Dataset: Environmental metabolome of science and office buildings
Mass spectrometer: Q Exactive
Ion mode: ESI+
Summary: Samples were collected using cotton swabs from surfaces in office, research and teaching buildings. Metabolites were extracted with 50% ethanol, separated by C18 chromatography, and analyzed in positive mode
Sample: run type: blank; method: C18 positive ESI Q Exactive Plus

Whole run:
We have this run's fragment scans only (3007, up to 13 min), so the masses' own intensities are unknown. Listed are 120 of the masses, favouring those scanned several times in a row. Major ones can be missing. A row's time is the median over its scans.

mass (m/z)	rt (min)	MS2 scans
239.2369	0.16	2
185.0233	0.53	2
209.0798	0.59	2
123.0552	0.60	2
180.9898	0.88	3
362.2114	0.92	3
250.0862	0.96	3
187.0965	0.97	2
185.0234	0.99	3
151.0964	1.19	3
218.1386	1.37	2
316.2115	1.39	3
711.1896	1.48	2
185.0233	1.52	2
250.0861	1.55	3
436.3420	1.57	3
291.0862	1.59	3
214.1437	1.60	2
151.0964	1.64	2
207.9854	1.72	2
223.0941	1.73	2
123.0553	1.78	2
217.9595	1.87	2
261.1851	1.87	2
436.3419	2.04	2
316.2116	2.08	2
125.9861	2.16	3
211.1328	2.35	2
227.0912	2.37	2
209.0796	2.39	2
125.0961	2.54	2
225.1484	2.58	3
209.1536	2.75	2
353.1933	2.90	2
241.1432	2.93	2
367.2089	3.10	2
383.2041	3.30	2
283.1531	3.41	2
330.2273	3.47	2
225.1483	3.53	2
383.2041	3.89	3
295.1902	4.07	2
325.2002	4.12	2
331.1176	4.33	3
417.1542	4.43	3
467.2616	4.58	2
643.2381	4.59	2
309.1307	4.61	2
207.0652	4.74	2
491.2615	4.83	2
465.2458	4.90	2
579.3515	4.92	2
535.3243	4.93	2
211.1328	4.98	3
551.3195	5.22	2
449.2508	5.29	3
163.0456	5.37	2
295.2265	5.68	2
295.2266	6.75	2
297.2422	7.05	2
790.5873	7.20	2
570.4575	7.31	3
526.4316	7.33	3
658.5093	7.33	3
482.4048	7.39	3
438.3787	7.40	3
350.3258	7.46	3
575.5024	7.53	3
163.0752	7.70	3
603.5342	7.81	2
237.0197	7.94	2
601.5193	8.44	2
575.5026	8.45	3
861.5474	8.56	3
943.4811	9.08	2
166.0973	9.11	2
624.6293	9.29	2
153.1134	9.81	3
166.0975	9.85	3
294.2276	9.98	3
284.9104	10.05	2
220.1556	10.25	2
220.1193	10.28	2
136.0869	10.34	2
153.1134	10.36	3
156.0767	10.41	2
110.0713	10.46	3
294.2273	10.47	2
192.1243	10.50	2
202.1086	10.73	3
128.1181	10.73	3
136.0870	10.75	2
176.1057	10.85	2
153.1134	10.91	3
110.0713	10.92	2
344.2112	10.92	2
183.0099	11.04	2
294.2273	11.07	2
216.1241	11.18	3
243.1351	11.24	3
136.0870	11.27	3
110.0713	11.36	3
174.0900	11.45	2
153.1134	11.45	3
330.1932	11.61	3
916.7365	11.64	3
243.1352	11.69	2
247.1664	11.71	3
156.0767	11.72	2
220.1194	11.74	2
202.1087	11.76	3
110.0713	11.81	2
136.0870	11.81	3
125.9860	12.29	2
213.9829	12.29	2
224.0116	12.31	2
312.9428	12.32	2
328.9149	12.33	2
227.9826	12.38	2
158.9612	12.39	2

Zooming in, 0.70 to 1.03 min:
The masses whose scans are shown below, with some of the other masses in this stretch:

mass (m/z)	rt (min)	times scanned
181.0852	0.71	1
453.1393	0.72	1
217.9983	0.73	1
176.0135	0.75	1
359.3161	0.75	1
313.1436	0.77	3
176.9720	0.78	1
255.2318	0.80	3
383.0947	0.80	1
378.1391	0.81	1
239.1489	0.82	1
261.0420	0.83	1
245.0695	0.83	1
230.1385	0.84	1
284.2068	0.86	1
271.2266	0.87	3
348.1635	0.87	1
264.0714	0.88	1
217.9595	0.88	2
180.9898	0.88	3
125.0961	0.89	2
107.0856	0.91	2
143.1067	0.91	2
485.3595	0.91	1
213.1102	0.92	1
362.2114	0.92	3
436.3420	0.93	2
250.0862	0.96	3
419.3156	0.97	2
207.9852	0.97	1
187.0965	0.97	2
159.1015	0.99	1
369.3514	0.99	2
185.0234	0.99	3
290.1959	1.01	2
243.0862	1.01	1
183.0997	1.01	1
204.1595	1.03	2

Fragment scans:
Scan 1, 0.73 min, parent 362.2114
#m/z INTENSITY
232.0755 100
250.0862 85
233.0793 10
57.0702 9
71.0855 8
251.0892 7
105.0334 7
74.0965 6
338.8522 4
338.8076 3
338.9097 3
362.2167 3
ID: Level 3: C24H27NO2 | [M+H]+ | Octocrylene or isomer | CCCCC(CC)COC(=O)C(C#N)=C(c1ccccc1)c1ccccc1.
Peak formulas, by exact mass:
- 250.0862: C16H12NO2+ (loss of C8H16)
- 232.0755: C16H10NO+ (loss of C8H18O)
- 105.0334: C7H5O+
- 71.0855: C5H11+
- 57.0702: C4H9+

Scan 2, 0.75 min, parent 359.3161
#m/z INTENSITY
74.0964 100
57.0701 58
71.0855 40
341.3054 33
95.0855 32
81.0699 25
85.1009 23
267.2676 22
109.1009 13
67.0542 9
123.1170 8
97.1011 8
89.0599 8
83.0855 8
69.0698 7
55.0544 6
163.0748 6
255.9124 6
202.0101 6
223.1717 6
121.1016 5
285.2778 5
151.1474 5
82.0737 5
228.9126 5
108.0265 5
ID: Ion C21H43O4+, likely [M+H]+ of C21H42O4; structure open. Confidence 0.94. Likely class: Glycerolipids.
Peak formulas, by exact mass:
- 341.3054: C21H41O3+ (loss of H2O)
- 285.2778: C18H37O2+ (loss of C3H6O2)
- 267.2676: C18H35O+ (loss of C3H8O3)
- 151.1474: C11H19+
- 123.1170: C9H15+
- 109.1009: C8H13+
- 97.1011: C7H13+
- 95.0855: C7H11+
- 85.1009: C6H13+
- 83.0855: C6H11+
- 81.0699: C6H9+
- 71.0855: C5H11+
- 69.0698: C5H9+
- 67.0542: C5H7+
- 57.0701: C4H9+
- 55.0544: C4H7+

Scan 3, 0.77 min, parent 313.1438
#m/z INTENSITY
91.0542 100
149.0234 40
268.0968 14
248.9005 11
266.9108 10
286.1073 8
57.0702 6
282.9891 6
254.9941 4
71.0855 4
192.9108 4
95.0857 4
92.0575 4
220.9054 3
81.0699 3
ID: [M+H]+ of C19H20O4: Benzyl butyl phthalate, CCCCOC(=O)c1ccccc1C(=O)OCc1ccccc1, or an isomer much like it. Confidence 0.92. Likely class: Benzene and substituted derivatives.
Peak formulas, by exact mass:
- 149.0234: C8H5O3+ (loss of C11H16O)
- 91.0542: C7H7+
- 57.0702: C4H9+
Possible structures for C19H20O4 [M+H]+ (probability):
- Benzyl butyl phthalate, CCCCOC(=O)c1ccccc1C(=O)OCc1ccccc1: 0.49
- not listed: 0.51

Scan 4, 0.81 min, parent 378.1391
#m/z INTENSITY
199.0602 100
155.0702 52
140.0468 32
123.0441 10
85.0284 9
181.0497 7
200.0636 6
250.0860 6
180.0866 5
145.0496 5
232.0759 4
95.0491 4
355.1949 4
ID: [M+NH4]+ of C15H20O10: Glucosyringic acid, COc1cc(C(=O)O)cc(OC)c1OC1OC(CO)C(O)C(O)C1O, or an isomer much like it. Confidence 0.94. Likely class: Tannins.
Peak formulas, by exact mass:
- 199.0602: C9H11O5+ (loss of C6H13NO5)
- 181.0497: C9H9O4+ (loss of C6H15NO6)
- 180.0866: C6H14NO5+ (loss of C9H10O5)
- 155.0702: C8H11O3+
- 145.0496: C6H9O4+
- 140.0468: C7H8O3+•
- 123.0441: C7H7O2+
- 95.0491: C6H7O+
- 85.0284: C4H5O2+
Possible structures for C15H20O10 [M+NH4]+ (probability):
- Glucosyringic acid, COc1cc(C(=O)O)cc(OC)c1OC1OC(CO)C(O)C(O)C1O: 0.40
- Benzoic acid + 1O, 2MeO, O-Hex, COc1cc(C(=O)OC2OC(CO)C(O)C(O)C2O)cc(OC)c1O: 0.12
- not listed: 0.48

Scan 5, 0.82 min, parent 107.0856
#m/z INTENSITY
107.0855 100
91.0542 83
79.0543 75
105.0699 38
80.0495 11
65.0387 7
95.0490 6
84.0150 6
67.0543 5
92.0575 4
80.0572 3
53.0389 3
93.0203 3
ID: The ion is C8H11+. Confidence 1.00.
Peak formulas, by exact mass:
- 107.0855: C8H11+ (precursor)
- 91.0542: C7H7+ (loss of CH4)
- 79.0543: C6H7+ (loss of C2H4)
- 67.0543: C5H7+ (loss of C3H4)
- 65.0387: C5H5+ (loss of C3H6)
Possible structures for C8H12O [M+H-H2O]+ (probability):
- 2,5-dimethylcyclohexa-2,4-dien-1-ol, CC1=CC=C(C)C(O)C1: 0.07
- 1,5-dimethylcyclohexa-2,4-dien-1-ol, CC1=CC=CC(C)(O)C1: 0.06
- 1,4-dimethylcyclohexa-2,4-dien-1-ol, CC1=CCC(C)(O)C=C1: 0.05
- not listed: 0.82

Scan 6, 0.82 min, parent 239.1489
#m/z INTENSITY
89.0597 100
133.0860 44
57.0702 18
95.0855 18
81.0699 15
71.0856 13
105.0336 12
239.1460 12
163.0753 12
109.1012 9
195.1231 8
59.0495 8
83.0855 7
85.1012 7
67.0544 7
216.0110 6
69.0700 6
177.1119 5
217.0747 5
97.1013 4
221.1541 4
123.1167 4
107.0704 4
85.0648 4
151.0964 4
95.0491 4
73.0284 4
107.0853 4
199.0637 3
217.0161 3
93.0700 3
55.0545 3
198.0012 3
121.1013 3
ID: The ion is C10H23O6+. Confidence 0.98.
Peak formulas, by exact mass:
- 239.1460: C10H23O6+ (precursor)
- 195.1231: C8H19O5+ (loss of C2H4O)
- 177.1119: C8H17O4+ (loss of C2H6O2)
- 133.0860: C6H13O3+ (loss of C4H10O3)
- 123.1167: C9H15+
- 109.1012: C8H13+
- 107.0704: C4H11O3+ (loss of C6H12O3)
- 105.0336: C7H5O+
- 97.1013: C7H13+
- 95.0855: C7H11+
- 89.0597: C4H9O2+ (loss of C6H14O4)
- 85.1012: C6H13+ (loss of C4H10O6)
- 83.0855: C6H11+
- 81.0699: C6H9+
- 71.0856: C5H11+ (loss of C5H12O6)
- 69.0700: C5H9+
- 67.0544: C5H7+
- 59.0495: C3H7O+ (loss of C7H16O5)
- 57.0702: C4H9+ (loss of C6H14O6)

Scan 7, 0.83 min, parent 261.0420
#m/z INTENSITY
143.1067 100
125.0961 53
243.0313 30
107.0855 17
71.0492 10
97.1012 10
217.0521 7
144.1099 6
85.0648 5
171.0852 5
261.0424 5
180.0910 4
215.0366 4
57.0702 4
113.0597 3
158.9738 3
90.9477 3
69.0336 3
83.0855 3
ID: Precursor loses H2O to 243.0313. By mass alone: 125.0961 C8H13O+, 107.0855 C8H11+, 85.0648 C5H9O+, 71.0492 C4H7O+.

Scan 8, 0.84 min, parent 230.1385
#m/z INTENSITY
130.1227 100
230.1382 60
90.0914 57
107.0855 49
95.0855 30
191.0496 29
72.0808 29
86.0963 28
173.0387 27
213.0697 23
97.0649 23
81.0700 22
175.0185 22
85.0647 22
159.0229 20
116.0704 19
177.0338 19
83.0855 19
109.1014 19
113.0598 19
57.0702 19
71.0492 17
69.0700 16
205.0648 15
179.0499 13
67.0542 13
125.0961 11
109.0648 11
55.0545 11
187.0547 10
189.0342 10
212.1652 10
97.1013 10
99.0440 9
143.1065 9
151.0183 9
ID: The ion is C11H20NO4+. Confidence 0.99.
Peak formulas, by exact mass:
- 230.1382: C11H20NO4+ (precursor)
- 143.1065: C8H15O2+ (loss of C3H5NO2)
- 125.0961: C8H13O+ (loss of C3H7NO3)
- 113.0598: C6H9O2+ (loss of C5H11NO2)
- 109.1014: C8H13+ (loss of C3H7NO4)
- 109.0648: C7H9O+ (loss of C4H11NO3)
- 107.0855: C8H11+ (loss of C3H9NO4)
- 99.0440: C5H7O2+ (loss of C6H13NO2)
- 97.1013: C7H13+ (loss of C4H7NO4)
- 97.0649: C6H9O+ (loss of C5H11NO3)
- 95.0855: C7H11+ (loss of C4H9NO4)
- 85.0647: C5H9O+ (loss of C6H11NO3)
- 83.0855: C6H11+ (loss of C5H9NO4)
- 81.0700: C6H9+ (loss of C5H11NO4)
- 71.0492: C4H7O+ (loss of C7H13NO3)
- 69.0700: C5H9+ (loss of C6H11NO4)
- 67.0542: C5H7+ (loss of C6H13NO4)
- 57.0702: C4H9+ (loss of C7H11NO4)
- 55.0545: C4H7+ (loss of C7H13NO4)

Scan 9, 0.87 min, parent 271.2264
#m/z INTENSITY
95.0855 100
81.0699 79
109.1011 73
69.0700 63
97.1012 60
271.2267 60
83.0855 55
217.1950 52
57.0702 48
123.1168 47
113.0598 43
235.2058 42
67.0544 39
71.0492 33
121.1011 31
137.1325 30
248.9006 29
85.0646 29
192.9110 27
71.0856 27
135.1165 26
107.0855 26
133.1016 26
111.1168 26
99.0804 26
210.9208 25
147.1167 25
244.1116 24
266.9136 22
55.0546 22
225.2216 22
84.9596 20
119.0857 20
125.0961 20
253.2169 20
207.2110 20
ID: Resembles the [M+H-H2O]+ spectrum of 8-hydroxy-8-(3-octyloxiran-2-yl)octanoic acid (CCCCCCCCC1OC1C(O)CCCCCCC(=O)O, m/z 297.2424); the precursor differs by -C2H2. That gives C16H31O3+. The scaffold is a hypothesis.
Peak formulas, by exact mass:
- 271.2267: C16H31O3+ (precursor)
- 253.2169: C16H29O2+ (loss of H2O)
- 235.2058: C16H27O+ (loss of 2 H2O)
- 225.2216: C15H29O+ (loss of CH2O2)
- 217.1950: C16H25+ (loss of 3 H2O)
- 207.2110: C15H27+ (loss of CH2O2 + H2O)
- 147.1167: C11H15+
- 137.1325: C10H17+ (loss of C6H14O3)
- 135.1165: C10H15+
- 133.1016: C10H13+
- 125.0961: C8H13O+ (loss of C8H18O2)
- 123.1168: C9H15+ (loss of C7H16O3)
- 119.0857: C9H11+
- 111.1168: C8H15+ (loss of C8H16O3)
- 109.1011: C8H13+ (loss of C8H18O3)
- 107.0855: C8H11+
- 99.0804: C6H11O+ (loss of C10H20O2)
- 97.1012: C7H13+ (loss of C9H18O3)
- 95.0855: C7H11+ (loss of C9H20O3)
- 85.0646: C5H9O+ (loss of C11H22O2)
- 83.0855: C6H11+ (loss of C10H20O3)
- 81.0699: C6H9+ (loss of C10H22O3)
- 71.0856: C5H11+
- 71.0492: C4H7O+
- 69.0700: C5H9+
- 67.0544: C5H7+
- 57.0702: C4H9+
- 55.0546: C4H7+

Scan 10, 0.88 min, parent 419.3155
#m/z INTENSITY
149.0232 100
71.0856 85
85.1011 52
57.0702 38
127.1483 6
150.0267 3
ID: The ion is C26H43O4+. Confidence 1.00. Likely class: Benzene and substituted derivatives.
Peak formulas, by exact mass:
- 149.0232: C8H5O3+
- 127.1483: C9H19+
- 85.1011: C6H13+
- 71.0856: C5H11+
- 57.0702: C4H9+

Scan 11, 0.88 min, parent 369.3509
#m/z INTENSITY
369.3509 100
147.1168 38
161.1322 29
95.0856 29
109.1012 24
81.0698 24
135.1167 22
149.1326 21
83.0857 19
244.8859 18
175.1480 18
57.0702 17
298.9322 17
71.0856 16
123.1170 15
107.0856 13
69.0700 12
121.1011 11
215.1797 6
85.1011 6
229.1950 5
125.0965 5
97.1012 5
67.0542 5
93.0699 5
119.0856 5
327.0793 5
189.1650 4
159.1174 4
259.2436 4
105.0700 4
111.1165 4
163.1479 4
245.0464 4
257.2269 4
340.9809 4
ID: The ion is C27H45+. Confidence 1.00. Likely class: Steroids and steroid derivatives.
Peak formulas, by exact mass:
- 369.3509: C27H45+ (precursor)
- 257.2269: C19H29+ (loss of C8H16)
- 229.1950: C17H25+ (loss of C10H20)
- 215.1797: C16H23+ (loss of C11H22)
- 175.1480: C13H19+ (loss of C14H26)
- 163.1479: C12H19+
- 161.1322: C12H17+
- 159.1174: C12H15+
- 149.1326: C11H17+
- 147.1168: C11H15+
- 135.1167: C10H15+
- 123.1170: C9H15+
- 119.0856: C9H11+
- 111.1165: C8H15+
- 109.1012: C8H13+
- 107.0856: C8H11+
- 105.0700: C8H9+
- 97.1012: C7H13+
- 95.0856: C7H11+
- 93.0699: C7H9+
- 85.1011: C6H13+
- 83.0857: C6H11+
- 81.0698: C6H9+
- 71.0856: C5H11+
- 69.0700: C5H9+
- 67.0542: C5H7+
- 57.0702: C4H9+

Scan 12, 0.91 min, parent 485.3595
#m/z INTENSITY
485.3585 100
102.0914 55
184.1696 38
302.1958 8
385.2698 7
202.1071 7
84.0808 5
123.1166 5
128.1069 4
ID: Ion C26H49N2O6+, likely [M+H]+ of C26H48N2O6; structure open. Confidence 0.98. Likely class: Piperidines.
Peak formulas, by exact mass:
- 485.3585: C26H49N2O6+ (precursor)
- 385.2698: C20H37N2O5+ (loss of C6H12O)
- 302.1958: C15H28NO5+ (loss of C11H21NO)
- 202.1071: C9H16NO4+
- 184.1696: C11H22NO+
- 128.1069: C7H14NO+
- 123.1166: C9H15+
- 102.0914: C5H12NO+
- 84.0808: C5H10N+
Possible structures for C26H48N2O6 [M+H]+ (probability):
- CC1(C)CC(OC(=O)CCC(=O)OC2CC(C)(C)N(CCO)C(C)(C)C2)CC(C)(C)N1CCO: 0.49
- CCON1C(C)(C)CC(OC(=O)CCC(=O)OC2CC(C)(C)N(OCC)C(C)(C)C2)CC1(C)C: 0.05
- not listed: 0.46

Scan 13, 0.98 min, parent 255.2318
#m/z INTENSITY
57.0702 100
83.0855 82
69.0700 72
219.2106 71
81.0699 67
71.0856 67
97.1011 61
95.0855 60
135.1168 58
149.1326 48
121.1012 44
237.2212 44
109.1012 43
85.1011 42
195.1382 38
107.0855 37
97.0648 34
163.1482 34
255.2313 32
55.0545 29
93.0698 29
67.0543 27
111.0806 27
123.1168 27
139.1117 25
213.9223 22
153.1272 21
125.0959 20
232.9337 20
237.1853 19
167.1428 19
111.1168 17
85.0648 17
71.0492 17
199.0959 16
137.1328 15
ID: The ion is C16H31O2+. Confidence 1.00. Likely class: Fatty Acyls.
Peak formulas, by exact mass:
- 255.2313: C16H31O2+ (precursor)
- 237.2212: C16H29O+ (loss of H2O)
- 219.2106: C16H27+ (loss of 2 H2O)
- 167.1428: C11H19O+ (loss of C5H12O)
- 153.1272: C10H17O+ (loss of C6H14O)
- 139.1117: C9H15O+ (loss of C7H16O)
- 137.1328: C10H17+ (loss of C6H14O2)
- 135.1168: C10H15+
- 125.0959: C8H13O+ (loss of C8H18O)
- 123.1168: C9H15+ (loss of C7H16O2)
- 111.1168: C8H15+ (loss of C8H16O2)
- 111.0806: C7H11O+ (loss of C9H20O)
- 109.1012: C8H13+ (loss of C8H18O2)
- 107.0855: C8H11+
- 97.1011: C7H13+ (loss of C9H18O2)
- 97.0648: C6H9O+ (loss of C10H22O)
- 95.0855: C7H11+ (loss of C9H20O2)
- 93.0698: C7H9+
- 85.1011: C6H13+ (loss of C10H18O2)
- 85.0648: C5H9O+ (loss of C11H22O)
- 83.0855: C6H11+ (loss of C10H20O2)
- 81.0699: C6H9+ (loss of C10H22O2)
- 71.0856: C5H11+ (loss of C11H20O2)
- 71.0492: C4H7O+ (loss of C12H24O)
- 69.0700: C5H9+ (loss of C11H22O2)
- 67.0543: C5H7+ (loss of C11H24O2)
- 57.0702: C4H9+ (loss of C12H22O2)
- 55.0545: C4H7+

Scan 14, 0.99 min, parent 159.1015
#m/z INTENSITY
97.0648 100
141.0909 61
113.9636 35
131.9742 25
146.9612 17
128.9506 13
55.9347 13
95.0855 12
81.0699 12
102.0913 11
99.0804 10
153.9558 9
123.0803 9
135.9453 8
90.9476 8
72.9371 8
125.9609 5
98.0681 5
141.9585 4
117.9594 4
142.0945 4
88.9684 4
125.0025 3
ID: Ion C8H15O3+, likely [M+H]+ of C8H14O3; structure open. Confidence 0.97.
Peak formulas, by exact mass:
- 141.0909: C8H13O2+ (loss of H2O)
- 123.0803: C8H11O+ (loss of 2 H2O)
- 99.0804: C6H11O+ (loss of C2H4O2)
- 97.0648: C6H9O+ (loss of C2H6O2)
- 95.0855: C7H11+ (loss of CH2O2 + H2O)
- 81.0699: C6H9+ (loss of C2H6O3)

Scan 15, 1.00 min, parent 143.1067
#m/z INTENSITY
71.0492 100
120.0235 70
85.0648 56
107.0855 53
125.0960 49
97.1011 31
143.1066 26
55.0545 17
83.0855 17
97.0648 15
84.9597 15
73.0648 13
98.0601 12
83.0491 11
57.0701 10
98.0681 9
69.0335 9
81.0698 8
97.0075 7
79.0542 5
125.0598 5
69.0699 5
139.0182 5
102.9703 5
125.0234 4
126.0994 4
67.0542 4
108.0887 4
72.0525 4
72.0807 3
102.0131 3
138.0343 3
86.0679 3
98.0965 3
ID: The ion is C8H15O2+. Confidence 1.00.
Peak formulas, by exact mass:
- 143.1066: C8H15O2+ (precursor)
- 125.0960: C8H13O+ (loss of H2O)
- 107.0855: C8H11+ (loss of 2 H2O)
- 97.1011: C7H13+ (loss of CH2O2)
- 97.0648: C6H9O+ (loss of C2H6O)
- 85.0648: C5H9O+ (loss of C3H6O)
- 83.0855: C6H11+ (loss of C2H4O2)
- 83.0491: C5H7O+ (loss of C3H8O)
- 81.0698: C6H9+ (loss of C2H6O2)
- 79.0542: C6H7+
- 73.0648: C4H9O+ (loss of C4H6O)
- 71.0492: C4H7O+ (loss of C4H8O)
- 69.0699: C5H9+ (loss of C3H6O2)
- 69.0335: C4H5O+ (loss of C4H10O)
- 57.0701: C4H9+ (loss of C4H6O2)
- 55.0545: C4H7+ (loss of C4H8O2)

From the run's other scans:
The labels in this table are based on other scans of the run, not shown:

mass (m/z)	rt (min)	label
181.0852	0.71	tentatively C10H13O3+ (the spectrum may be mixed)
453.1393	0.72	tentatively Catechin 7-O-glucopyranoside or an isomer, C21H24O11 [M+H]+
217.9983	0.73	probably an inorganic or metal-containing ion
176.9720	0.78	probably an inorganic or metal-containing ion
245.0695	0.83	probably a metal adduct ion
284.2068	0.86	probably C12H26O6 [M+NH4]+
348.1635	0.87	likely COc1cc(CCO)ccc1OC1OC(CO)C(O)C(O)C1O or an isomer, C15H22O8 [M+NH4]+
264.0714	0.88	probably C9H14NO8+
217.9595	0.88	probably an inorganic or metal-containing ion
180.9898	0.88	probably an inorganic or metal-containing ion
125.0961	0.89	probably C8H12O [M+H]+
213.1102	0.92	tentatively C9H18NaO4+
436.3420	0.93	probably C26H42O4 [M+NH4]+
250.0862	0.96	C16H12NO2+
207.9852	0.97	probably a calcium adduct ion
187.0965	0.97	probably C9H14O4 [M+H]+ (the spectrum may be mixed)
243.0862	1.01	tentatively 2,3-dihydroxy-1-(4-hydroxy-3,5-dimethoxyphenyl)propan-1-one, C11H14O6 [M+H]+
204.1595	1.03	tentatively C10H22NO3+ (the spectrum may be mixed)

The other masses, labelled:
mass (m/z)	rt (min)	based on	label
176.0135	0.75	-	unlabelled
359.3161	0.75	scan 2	probably C21H42O4 [M+H]+
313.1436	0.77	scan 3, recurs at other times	Benzyl butyl phthalate or an isomer, C19H20O4 [M+H]+, usually a lab contaminant (perhaps background, or a peak's tail)
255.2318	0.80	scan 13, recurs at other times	C16H31O2+ (perhaps background, or a peak's tail)
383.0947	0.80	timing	probably [M+Na]+ of the molecule that gives 378.1391 (Glucosyringic acid or an isomer)
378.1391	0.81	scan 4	Glucosyringic acid or an isomer, C15H20O10 [M+NH4]+
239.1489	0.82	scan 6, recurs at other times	C10H23O6+ (perhaps background, or a peak's tail)
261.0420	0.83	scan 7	unlabelled
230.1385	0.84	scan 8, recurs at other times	C11H20NO4+ (perhaps background, or a peak's tail)
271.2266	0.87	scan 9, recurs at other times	C16H31O3+ (perhaps background, or a peak's tail)
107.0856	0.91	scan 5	C8H11+
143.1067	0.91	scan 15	C8H15O2+
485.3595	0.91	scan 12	probably C26H48N2O6 [M+H]+
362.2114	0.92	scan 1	tentatively Octocrylene or an isomer, C24H27NO2 [M+H]+, usually a lab contaminant
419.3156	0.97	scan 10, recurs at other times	C26H43O4+ (perhaps background, or a peak's tail)
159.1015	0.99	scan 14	probably C8H14O3 [M+H]+
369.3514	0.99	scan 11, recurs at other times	C27H45+ (perhaps background, or a peak's tail)
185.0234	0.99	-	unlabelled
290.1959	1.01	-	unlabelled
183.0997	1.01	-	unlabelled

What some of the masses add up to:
- At 0.81 min, 2 masses probably come from one molecule, Glucosyringic acid or an isomer (C15H20O10): 378.1391 [M+NH4]+ and 383.0947 [M+Na]+.